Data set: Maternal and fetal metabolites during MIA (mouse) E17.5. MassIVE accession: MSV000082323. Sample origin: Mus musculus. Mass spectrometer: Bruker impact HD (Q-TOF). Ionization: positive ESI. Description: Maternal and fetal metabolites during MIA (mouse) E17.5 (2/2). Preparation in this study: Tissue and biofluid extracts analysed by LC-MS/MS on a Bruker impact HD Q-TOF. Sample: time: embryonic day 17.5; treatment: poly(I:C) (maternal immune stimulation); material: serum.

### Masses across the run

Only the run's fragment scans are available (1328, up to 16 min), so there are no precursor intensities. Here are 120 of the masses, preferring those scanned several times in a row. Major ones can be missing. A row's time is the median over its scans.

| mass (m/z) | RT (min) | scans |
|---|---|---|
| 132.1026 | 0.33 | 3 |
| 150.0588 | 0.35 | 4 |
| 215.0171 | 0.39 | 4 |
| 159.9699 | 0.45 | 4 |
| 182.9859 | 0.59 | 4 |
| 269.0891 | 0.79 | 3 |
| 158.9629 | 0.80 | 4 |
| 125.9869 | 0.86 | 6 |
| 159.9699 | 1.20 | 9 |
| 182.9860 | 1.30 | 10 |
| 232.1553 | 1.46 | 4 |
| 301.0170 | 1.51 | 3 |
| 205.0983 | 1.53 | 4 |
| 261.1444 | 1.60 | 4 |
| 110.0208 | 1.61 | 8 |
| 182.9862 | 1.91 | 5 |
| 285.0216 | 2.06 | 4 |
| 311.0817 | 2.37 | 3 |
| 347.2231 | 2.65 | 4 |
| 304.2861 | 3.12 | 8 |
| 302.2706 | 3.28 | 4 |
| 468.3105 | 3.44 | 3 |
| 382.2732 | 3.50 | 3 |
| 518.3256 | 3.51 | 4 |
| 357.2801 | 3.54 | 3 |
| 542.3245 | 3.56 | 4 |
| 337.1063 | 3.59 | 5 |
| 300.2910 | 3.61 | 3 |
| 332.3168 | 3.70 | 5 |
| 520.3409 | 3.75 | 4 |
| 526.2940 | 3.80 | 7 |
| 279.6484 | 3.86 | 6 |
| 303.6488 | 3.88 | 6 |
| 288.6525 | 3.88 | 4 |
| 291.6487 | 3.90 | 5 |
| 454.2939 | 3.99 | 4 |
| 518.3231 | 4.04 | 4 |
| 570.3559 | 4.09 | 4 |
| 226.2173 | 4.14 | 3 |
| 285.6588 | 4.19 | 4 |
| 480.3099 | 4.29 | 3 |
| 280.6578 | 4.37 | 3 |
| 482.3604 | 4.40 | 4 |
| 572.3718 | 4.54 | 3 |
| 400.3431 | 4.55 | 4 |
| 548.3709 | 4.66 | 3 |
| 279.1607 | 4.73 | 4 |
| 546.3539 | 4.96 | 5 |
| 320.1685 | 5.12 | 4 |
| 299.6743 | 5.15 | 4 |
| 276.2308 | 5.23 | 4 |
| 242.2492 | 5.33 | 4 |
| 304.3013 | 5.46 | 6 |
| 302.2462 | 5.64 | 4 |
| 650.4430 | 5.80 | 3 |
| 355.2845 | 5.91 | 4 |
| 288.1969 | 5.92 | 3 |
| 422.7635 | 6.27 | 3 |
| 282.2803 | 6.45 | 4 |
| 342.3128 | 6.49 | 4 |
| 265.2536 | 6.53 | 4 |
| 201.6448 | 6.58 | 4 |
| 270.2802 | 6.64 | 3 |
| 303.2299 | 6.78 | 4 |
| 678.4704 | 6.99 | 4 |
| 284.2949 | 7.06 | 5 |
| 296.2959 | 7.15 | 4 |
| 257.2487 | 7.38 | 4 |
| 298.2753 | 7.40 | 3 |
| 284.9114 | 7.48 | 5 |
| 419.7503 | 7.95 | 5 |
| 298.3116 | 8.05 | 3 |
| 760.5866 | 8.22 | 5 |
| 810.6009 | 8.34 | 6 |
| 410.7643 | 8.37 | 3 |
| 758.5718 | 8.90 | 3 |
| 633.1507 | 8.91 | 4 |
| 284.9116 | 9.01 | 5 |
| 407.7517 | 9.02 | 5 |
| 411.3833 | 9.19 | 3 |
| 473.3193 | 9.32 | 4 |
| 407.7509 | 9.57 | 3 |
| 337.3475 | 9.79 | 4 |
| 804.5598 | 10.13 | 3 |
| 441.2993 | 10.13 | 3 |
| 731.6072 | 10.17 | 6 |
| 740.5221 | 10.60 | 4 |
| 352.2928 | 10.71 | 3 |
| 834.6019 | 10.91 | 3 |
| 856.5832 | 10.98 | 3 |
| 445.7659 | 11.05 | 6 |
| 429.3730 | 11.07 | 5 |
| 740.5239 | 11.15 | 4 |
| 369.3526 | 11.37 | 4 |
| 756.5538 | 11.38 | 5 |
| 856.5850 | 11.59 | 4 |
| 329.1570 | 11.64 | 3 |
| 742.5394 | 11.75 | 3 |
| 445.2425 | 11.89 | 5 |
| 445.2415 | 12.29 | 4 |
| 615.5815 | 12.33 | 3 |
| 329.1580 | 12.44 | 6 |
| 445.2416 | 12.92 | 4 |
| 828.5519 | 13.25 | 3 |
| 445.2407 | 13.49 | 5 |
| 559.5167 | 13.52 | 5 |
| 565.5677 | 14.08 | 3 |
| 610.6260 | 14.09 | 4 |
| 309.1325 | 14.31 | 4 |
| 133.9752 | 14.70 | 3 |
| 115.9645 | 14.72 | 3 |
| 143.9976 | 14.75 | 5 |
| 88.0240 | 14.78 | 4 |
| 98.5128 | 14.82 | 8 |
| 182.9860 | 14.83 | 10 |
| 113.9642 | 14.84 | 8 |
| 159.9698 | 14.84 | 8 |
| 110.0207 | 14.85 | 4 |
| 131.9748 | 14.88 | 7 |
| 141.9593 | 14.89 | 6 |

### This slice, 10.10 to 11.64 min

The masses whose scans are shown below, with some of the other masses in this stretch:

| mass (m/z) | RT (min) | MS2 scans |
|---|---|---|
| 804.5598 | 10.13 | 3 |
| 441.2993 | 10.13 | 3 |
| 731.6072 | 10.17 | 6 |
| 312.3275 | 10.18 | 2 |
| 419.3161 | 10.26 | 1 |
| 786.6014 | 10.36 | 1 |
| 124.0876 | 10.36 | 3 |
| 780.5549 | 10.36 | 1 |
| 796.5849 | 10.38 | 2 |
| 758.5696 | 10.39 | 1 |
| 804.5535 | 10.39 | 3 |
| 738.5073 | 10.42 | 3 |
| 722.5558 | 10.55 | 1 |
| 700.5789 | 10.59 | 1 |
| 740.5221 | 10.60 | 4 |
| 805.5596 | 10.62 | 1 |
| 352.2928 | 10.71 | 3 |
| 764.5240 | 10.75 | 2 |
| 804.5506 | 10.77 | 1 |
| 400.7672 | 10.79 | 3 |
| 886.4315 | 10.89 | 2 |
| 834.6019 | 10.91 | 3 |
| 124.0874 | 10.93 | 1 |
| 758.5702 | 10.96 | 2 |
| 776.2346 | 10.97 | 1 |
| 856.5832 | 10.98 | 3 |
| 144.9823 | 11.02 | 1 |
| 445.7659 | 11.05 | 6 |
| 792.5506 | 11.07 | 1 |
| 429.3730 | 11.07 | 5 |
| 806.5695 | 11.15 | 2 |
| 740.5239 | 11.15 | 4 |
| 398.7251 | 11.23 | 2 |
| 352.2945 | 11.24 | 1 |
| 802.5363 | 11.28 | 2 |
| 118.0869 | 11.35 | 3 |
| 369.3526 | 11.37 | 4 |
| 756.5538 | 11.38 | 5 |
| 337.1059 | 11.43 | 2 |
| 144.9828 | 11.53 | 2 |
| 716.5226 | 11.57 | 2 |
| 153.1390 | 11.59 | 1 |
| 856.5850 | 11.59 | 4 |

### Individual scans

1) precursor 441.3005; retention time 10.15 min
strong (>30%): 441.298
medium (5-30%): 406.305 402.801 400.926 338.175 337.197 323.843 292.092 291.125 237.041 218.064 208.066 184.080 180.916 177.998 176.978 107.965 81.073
Ion formula probably C26H42NaO4+. This ion alone may not settle the call.

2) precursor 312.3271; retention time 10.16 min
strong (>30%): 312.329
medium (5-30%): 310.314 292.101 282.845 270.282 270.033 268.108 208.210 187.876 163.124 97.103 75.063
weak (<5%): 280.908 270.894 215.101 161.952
Ion formula probably C20H42NO+. This scan alone may not settle the call.

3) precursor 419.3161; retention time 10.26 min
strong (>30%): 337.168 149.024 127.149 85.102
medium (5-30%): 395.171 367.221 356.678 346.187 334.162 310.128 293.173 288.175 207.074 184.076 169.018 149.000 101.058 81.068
Ion formula probably C26H43O4+. Some main peaks are unassigned, so the spectrum may be mixed.

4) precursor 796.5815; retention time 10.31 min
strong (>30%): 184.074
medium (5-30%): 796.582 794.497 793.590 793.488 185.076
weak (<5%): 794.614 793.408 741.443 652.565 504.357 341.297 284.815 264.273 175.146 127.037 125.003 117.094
The ion is C45H83NO8P+. Estimated probability 0.94. Likely class: Glycerophospholipids.
Assigned peaks:
- 184.074 C5H15NO4P+
- 796.582 C45H83NO8P+ precursor

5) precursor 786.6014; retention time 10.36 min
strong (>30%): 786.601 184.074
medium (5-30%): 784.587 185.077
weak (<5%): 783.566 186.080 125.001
PC 36:2, C44H84NO8P, [M+H]+; phosphatidylcholine by its class-specific fragments. Sum composition; the individual chains are not resolved.
Assigned peaks:
- 184.074 C5H15NO4P+
- 786.601 C44H85NO8P+ precursor

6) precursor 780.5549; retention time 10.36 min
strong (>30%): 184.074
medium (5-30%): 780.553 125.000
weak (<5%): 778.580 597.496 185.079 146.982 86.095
Ion formula probably C42H80NNaO8P+. This ion alone may not settle the call. Estimated probability 0.78.

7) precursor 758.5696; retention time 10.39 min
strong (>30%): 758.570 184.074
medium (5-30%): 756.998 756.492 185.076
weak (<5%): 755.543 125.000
Lipid: PC 34:2 (C42H80NO8P, [M+H]+). Sum composition; the individual chains are not resolved.
Assigned peaks:
- 184.074 C5H15NO4P+
- 758.570 C42H81NO8P+ precursor

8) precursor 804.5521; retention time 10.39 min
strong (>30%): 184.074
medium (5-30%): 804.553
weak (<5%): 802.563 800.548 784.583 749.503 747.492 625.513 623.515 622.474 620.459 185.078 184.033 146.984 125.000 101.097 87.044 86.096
Lipid PC 38:7 (C46H78NO8P, [M+H]+); chains and positions are not fixed. Estimated probability 0.98.
Assigned peaks:
- 125.000 C2H6O4P+
- 146.984 C4H4O4P+
- 184.074 C5H15NO4P+
- 804.553 C46H79NO8P+ precursor

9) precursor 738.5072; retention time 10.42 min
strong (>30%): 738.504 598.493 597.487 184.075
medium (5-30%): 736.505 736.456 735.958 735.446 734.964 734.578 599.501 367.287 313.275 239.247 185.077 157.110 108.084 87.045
Ion formula probably C41H73NO8P+.

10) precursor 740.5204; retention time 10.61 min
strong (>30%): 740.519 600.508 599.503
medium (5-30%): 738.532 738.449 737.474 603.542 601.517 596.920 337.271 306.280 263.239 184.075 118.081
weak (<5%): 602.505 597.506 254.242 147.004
The ion is C41H75NO8P+. Estimated probability 1.00.
Assigned peaks:
- 263.239 C18H31O+
- 306.280 C20H36NO+
- 599.503 C39H67O4+
- 603.542 C39H71O4+
- 740.519 C41H75NO8P+ precursor

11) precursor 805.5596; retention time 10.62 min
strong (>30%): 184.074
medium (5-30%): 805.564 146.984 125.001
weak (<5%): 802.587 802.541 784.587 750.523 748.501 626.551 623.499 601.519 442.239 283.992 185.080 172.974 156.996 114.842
Likely the lipid PC 38:7 (C46H78NO8P, [M+H]+). The selected precursor is its M+1 isotope peak. Estimated probability 0.71.

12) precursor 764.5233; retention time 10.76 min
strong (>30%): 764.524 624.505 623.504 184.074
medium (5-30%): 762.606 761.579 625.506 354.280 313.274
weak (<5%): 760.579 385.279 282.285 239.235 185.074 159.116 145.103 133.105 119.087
The ion is C43H75NO8P+.

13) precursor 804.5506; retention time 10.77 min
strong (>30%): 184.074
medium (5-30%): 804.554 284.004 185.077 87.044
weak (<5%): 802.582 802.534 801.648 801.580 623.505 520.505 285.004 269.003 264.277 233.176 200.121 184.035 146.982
Ion C46H79NO8P+, likely [M+H]+ of C46H78NO8P; structure open. Estimated probability 0.75. Likely class: Glycerophospholipids.
Assigned peaks:
- 87.044 C4H7O2+
- 184.074 C5H15NO4P+
- 804.554 C46H79NO8P+ precursor

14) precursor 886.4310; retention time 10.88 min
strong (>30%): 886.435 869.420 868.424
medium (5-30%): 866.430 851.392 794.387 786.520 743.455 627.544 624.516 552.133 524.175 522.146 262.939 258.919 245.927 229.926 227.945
Mass differences fit H2O to 868.424, HF to 866.430, H2O + NH3 to 851.392.

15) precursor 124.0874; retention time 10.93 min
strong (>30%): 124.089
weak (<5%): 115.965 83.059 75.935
Ion formula probably C6H10N3+. This scan alone may not settle the call.

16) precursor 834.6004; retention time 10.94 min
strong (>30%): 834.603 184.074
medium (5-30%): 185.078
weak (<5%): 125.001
Lipid PC 40:6 (C48H84NO8P, [M+H]+); chains and positions are not fixed. Estimated probability 0.98.
Assigned peaks:
- 184.074 C5H15NO4P+
- 834.603 C48H85NO8P+ precursor

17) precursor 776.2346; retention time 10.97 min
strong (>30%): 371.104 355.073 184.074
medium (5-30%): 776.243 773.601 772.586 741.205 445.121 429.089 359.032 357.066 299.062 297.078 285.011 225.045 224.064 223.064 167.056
Likely siloxane background ion. Estimated probability 0.95.

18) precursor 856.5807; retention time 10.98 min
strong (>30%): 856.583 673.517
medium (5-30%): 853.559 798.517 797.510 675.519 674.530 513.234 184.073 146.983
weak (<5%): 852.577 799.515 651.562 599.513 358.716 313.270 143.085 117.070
Comes out with scan 16, and the two masses fit one molecule, C48H84NO8P, as [M+H]+ there and [M+Na]+ here. Tentatively the lipid PC 40:6 (C48H84NO8P, [M+Na]+). Estimated probability 0.51.
Assigned peaks:
- 117.070 C9H9+
- 143.085 C11H11+
- 599.513 C34H73NaO4P+
- 797.510 C45H75NaO8P+
- 856.583 C48H84NNaO8P+ precursor

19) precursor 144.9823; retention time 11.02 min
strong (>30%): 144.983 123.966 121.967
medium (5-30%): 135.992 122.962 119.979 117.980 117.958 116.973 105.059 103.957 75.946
Ion formula probably C5H2N2NaS+. This scan alone may not settle the call. Some main peaks are unassigned, so the spectrum may be mixed.

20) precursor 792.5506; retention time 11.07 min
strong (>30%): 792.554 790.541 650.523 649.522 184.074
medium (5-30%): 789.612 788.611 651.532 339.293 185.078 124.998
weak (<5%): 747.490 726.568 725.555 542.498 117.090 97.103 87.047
Ion formula probably C45H79NO8P+. This scan alone may not settle the call. Estimated probability 0.82.
Assigned peaks:
- 184.074 C5H15NO4P+
- 725.555 C42H78O7P+
- 792.554 C45H79NO8P+ precursor

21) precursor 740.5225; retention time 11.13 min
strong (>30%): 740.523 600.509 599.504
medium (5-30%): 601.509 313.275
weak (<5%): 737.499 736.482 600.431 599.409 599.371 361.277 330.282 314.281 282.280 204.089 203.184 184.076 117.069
PE 36:4, C41H74NO8P, [M+H]+; phosphatidylethanolamine by its class-specific fragments.
Assigned peaks:
- 282.280 C18H36NO+
- 313.275 C19H37O3+
- 599.504 C39H67O4+
- 740.523 C41H75NO8P+ precursor

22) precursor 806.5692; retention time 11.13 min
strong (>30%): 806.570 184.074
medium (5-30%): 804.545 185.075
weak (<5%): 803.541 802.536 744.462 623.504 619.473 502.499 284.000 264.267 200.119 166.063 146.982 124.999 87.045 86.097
Ion C46H81NO8P+, likely [M+H]+ of C46H80NO8P; structure open. Estimated probability 0.92. Likely class: Glycerophospholipids.
Assigned peaks:
- 184.074 C5H15NO4P+
- 806.570 C46H81NO8P+ precursor

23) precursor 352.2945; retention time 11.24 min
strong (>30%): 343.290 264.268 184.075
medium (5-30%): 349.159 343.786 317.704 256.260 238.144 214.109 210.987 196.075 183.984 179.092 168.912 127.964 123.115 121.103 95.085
No confident match or formula.

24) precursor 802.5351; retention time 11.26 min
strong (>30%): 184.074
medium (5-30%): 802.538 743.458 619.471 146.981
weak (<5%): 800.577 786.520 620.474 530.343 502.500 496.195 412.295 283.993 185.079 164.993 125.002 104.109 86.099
The ion is C44H78NNaO8P+. Estimated probability 0.94.

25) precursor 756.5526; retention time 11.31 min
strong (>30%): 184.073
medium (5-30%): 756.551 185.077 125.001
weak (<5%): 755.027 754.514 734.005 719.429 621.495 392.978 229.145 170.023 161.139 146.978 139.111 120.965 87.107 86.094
phosphatidylcholine; PC 34:3; C42H78NO8P; [M+H]+.
Assigned peaks:
- 125.001 C2H6O4P+
- 184.073 C5H15NO4P+
- 756.551 C42H79NO8P+ precursor

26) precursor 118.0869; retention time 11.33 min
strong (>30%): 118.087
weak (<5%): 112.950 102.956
The ion is C5H12NO2+.

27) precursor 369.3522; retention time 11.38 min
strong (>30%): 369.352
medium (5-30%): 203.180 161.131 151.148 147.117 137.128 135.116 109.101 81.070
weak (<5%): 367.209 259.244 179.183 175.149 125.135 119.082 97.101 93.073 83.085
Ion formula probably C27H45+. Estimated probability 0.86.
Assigned peaks:
- 81.070 C6H9+
- 83.085 C6H11+
- 97.101 C7H13+
- 109.101 C8H13+
- 135.116 C10H15+
- 147.117 C11H15+
- 151.148 C11H19+
- 175.149 C13H19+
- 203.180 C15H23+
- 259.244 C19H31+
- 369.352 C27H45+ precursor
Ranked candidates for C27H46O [M+H-H2O]+:
- Cholesterol, CC(C)CCCC(C)C1CCC2C3CC=C4CC(O)CCC4(C)C3CCC12C, p=0.10
- none of these, p=0.90

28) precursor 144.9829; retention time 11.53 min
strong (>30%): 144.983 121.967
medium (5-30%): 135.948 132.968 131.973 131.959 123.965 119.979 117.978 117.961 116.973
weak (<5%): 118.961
Likely inorganic or metal-containing ion. Estimated probability 0.80.

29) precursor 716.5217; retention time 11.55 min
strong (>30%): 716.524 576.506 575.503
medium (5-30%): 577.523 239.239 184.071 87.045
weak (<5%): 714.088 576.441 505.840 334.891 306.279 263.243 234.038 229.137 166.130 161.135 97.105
The ion is C39H75NO8P+. Estimated probability 1.00.
Assigned peaks:
- 87.045 C4H7O2+
- 239.239 C16H31O+
- 306.279 C20H36NO+
- 575.503 C37H67O4+
- 576.441 C31H63NO6P+
- 577.523 C37H69O4+
- 716.524 C39H75NO8P+ precursor

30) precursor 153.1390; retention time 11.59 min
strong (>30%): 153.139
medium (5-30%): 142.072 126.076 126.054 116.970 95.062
Ion formula probably C9H17N2+. This scan alone may not settle the call.

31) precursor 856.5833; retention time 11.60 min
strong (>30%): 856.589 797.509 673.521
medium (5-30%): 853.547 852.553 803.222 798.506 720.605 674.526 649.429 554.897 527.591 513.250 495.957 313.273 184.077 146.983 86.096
Likely the lipid PC 40:6 (C48H84NO8P, [M+Na]+). Estimated probability 0.75.
Assigned peaks:
- 86.096 C5H12N+
- 146.983 C2H5NaO4P+
- 184.077 C12H10NO+
- 313.273 C19H37O3+
- 649.429 C37H62O7P+
- 797.509 C45H75NaO8P+
- 798.506 C44H74NNaO8P+
- 856.589 C48H84NNaO8P+ precursor

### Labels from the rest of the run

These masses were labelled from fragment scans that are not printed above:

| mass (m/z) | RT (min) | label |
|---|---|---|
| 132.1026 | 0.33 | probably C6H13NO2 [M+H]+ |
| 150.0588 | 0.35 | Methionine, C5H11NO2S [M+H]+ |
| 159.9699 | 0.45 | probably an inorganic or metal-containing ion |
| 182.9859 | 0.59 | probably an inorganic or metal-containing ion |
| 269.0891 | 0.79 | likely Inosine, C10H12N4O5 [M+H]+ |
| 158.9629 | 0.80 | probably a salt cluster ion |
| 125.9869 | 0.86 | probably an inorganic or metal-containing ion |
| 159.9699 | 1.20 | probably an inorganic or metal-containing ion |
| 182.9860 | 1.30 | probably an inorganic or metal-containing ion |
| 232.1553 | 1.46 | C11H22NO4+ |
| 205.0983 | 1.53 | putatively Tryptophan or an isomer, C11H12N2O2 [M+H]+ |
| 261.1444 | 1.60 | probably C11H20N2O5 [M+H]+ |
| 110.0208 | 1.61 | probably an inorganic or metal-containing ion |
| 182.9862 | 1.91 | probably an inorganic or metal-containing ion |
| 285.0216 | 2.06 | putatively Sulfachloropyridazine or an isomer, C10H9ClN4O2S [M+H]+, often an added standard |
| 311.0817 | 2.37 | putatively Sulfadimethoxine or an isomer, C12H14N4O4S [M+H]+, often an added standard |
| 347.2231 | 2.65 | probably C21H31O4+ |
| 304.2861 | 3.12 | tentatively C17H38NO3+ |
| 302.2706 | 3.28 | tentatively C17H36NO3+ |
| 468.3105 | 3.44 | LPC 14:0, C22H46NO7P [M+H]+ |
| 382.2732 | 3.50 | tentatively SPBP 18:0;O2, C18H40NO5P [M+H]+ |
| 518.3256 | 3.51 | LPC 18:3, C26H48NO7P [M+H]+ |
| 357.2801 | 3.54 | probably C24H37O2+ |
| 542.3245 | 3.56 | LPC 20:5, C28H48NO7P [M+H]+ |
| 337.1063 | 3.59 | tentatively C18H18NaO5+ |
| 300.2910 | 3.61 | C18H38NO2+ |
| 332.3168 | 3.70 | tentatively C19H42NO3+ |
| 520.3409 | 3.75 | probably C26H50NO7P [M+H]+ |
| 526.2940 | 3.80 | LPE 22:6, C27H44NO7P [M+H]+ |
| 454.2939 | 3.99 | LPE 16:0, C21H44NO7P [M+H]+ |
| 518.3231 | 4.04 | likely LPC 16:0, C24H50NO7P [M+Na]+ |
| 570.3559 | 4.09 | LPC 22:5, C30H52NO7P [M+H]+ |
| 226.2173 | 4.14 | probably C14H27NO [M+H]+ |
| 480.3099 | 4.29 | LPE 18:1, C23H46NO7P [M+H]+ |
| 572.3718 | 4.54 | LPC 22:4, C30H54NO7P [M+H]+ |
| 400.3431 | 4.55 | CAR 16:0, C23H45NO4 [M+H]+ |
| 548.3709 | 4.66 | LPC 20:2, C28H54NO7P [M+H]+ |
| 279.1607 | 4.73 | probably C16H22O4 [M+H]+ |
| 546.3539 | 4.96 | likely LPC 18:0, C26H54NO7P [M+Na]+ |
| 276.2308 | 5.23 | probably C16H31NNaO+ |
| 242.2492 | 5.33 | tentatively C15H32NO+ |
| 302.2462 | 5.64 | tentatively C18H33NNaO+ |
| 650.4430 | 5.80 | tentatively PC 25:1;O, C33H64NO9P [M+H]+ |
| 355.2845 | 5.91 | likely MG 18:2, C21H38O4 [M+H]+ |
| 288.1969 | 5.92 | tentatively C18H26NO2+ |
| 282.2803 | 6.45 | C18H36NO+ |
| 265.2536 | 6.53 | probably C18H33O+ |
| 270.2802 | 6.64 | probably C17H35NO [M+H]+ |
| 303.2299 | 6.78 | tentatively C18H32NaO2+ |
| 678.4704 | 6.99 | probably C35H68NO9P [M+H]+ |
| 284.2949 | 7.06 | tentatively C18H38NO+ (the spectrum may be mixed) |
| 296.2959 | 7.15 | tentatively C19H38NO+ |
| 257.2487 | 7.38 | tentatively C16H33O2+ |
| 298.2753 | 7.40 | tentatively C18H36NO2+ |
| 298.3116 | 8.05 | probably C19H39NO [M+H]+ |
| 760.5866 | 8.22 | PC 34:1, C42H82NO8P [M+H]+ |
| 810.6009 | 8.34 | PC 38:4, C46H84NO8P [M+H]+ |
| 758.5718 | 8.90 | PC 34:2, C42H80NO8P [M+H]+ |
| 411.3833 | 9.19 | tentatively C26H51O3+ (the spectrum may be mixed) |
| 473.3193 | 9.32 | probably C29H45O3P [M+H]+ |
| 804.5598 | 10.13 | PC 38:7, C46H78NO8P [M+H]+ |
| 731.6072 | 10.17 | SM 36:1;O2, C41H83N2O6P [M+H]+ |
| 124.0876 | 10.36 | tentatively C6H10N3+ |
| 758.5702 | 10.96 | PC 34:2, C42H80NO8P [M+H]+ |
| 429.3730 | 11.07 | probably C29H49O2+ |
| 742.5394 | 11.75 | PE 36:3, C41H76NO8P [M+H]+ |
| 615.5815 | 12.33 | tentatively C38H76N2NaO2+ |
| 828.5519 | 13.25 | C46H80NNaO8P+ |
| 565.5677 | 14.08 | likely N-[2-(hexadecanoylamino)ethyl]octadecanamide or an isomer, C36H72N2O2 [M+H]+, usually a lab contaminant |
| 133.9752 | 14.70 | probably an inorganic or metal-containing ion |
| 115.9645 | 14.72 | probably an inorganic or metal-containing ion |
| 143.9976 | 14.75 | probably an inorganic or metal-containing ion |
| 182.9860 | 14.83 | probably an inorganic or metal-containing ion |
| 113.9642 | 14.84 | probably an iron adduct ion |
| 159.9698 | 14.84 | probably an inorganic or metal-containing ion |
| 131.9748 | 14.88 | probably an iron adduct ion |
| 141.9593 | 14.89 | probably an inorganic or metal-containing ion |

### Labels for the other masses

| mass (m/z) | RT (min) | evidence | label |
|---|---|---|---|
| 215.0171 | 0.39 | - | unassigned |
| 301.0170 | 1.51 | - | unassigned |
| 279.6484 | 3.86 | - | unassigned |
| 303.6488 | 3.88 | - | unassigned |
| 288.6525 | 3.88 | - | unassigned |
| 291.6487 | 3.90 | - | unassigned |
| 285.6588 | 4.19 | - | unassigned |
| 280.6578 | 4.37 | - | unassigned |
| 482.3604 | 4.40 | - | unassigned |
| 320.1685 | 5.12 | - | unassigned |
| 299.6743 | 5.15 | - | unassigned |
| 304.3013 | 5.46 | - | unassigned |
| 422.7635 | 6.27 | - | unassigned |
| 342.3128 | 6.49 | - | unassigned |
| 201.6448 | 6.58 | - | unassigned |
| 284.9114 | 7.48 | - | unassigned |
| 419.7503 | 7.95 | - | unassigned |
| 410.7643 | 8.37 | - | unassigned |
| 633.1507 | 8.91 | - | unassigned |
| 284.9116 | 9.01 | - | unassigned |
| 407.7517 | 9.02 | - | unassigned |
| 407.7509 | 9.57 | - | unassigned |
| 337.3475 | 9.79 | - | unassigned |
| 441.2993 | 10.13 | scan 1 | tentatively C26H42NaO4+ |
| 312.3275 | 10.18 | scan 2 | tentatively C20H42NO+ |
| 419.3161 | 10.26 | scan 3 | tentatively C26H43O4+ (the spectrum may be mixed) |
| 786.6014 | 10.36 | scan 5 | PC 36:2, C44H84NO8P [M+H]+ |
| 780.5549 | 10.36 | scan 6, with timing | probably [M+Na]+ of the molecule that gives 758.5696 (PC 34:2) |
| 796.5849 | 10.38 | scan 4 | C45H83NO8P+ |
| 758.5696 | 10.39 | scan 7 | PC 34:2, C42H80NO8P [M+H]+ |
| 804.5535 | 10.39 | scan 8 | PC 38:7, C46H78NO8P [M+H]+ |
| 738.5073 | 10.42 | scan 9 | tentatively C41H73NO8P+ |
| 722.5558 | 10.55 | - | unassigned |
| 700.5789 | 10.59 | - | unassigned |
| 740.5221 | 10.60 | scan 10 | C41H75NO8P+ |
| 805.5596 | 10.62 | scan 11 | perhaps an isotope peak of C46H79NO8P+ |
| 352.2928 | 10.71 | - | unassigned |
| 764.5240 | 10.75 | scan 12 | probably C43H75NO8P+ |
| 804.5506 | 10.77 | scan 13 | probably C46H78NO8P [M+H]+ |
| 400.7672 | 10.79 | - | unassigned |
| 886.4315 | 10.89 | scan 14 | unassigned |
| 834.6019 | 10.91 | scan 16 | PC 40:6, C48H84NO8P [M+H]+ |
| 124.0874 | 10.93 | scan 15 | tentatively C6H10N3+ |
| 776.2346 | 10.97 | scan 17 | probably a siloxane background ion |
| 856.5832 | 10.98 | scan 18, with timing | probably [M+Na]+ of the molecule that gives 834.6019 (PC 40:6) |
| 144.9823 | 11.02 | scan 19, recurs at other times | tentatively C5H2N2NaS+ (the spectrum may be mixed) (perhaps background, or a peak's tail) |
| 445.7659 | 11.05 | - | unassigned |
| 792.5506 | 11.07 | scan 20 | tentatively C45H79NO8P+ |
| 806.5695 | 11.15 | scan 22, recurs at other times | probably C46H80NO8P [M+H]+ (perhaps background, or a peak's tail) |
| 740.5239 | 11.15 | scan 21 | PE 36:4, C41H74NO8P [M+H]+ |
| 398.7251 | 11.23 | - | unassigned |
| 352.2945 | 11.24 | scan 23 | unassigned |
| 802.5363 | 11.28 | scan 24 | C44H78NNaO8P+ |
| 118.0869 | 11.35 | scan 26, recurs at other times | probably C5H12NO2+ (perhaps background, or a peak's tail) |
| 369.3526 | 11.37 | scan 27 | tentatively C27H45+ |
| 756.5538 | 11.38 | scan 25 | PC 34:3, C42H78NO8P [M+H]+ |
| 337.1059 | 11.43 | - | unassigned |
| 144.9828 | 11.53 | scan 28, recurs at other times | probably an inorganic or metal-containing ion (perhaps background, or a peak's tail) |
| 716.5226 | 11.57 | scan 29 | C39H75NO8P+ |
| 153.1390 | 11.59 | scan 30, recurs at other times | tentatively C9H17N2+ (perhaps background, or a peak's tail) |
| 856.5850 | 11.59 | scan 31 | likely PC 40:6, C48H84NO8P [M+Na]+ |
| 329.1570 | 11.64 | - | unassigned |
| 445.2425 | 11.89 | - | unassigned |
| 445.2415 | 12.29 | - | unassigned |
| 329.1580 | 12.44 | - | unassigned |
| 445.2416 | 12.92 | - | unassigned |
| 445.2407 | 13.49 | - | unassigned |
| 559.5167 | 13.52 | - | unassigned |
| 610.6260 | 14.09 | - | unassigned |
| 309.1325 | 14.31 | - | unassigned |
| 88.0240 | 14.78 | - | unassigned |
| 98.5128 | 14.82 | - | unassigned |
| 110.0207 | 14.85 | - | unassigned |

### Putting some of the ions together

- At 10.39 min, 2 masses probably come from one molecule, PC 34:2 (C42H80NO8P): 758.5696 [M+H]+ and 780.5549 [M+Na]+.
- At 10.91 min, 2 masses probably come from one molecule, PC 40:6 (C48H84NO8P): 834.6019 [M+H]+ and 856.5832 [M+Na]+.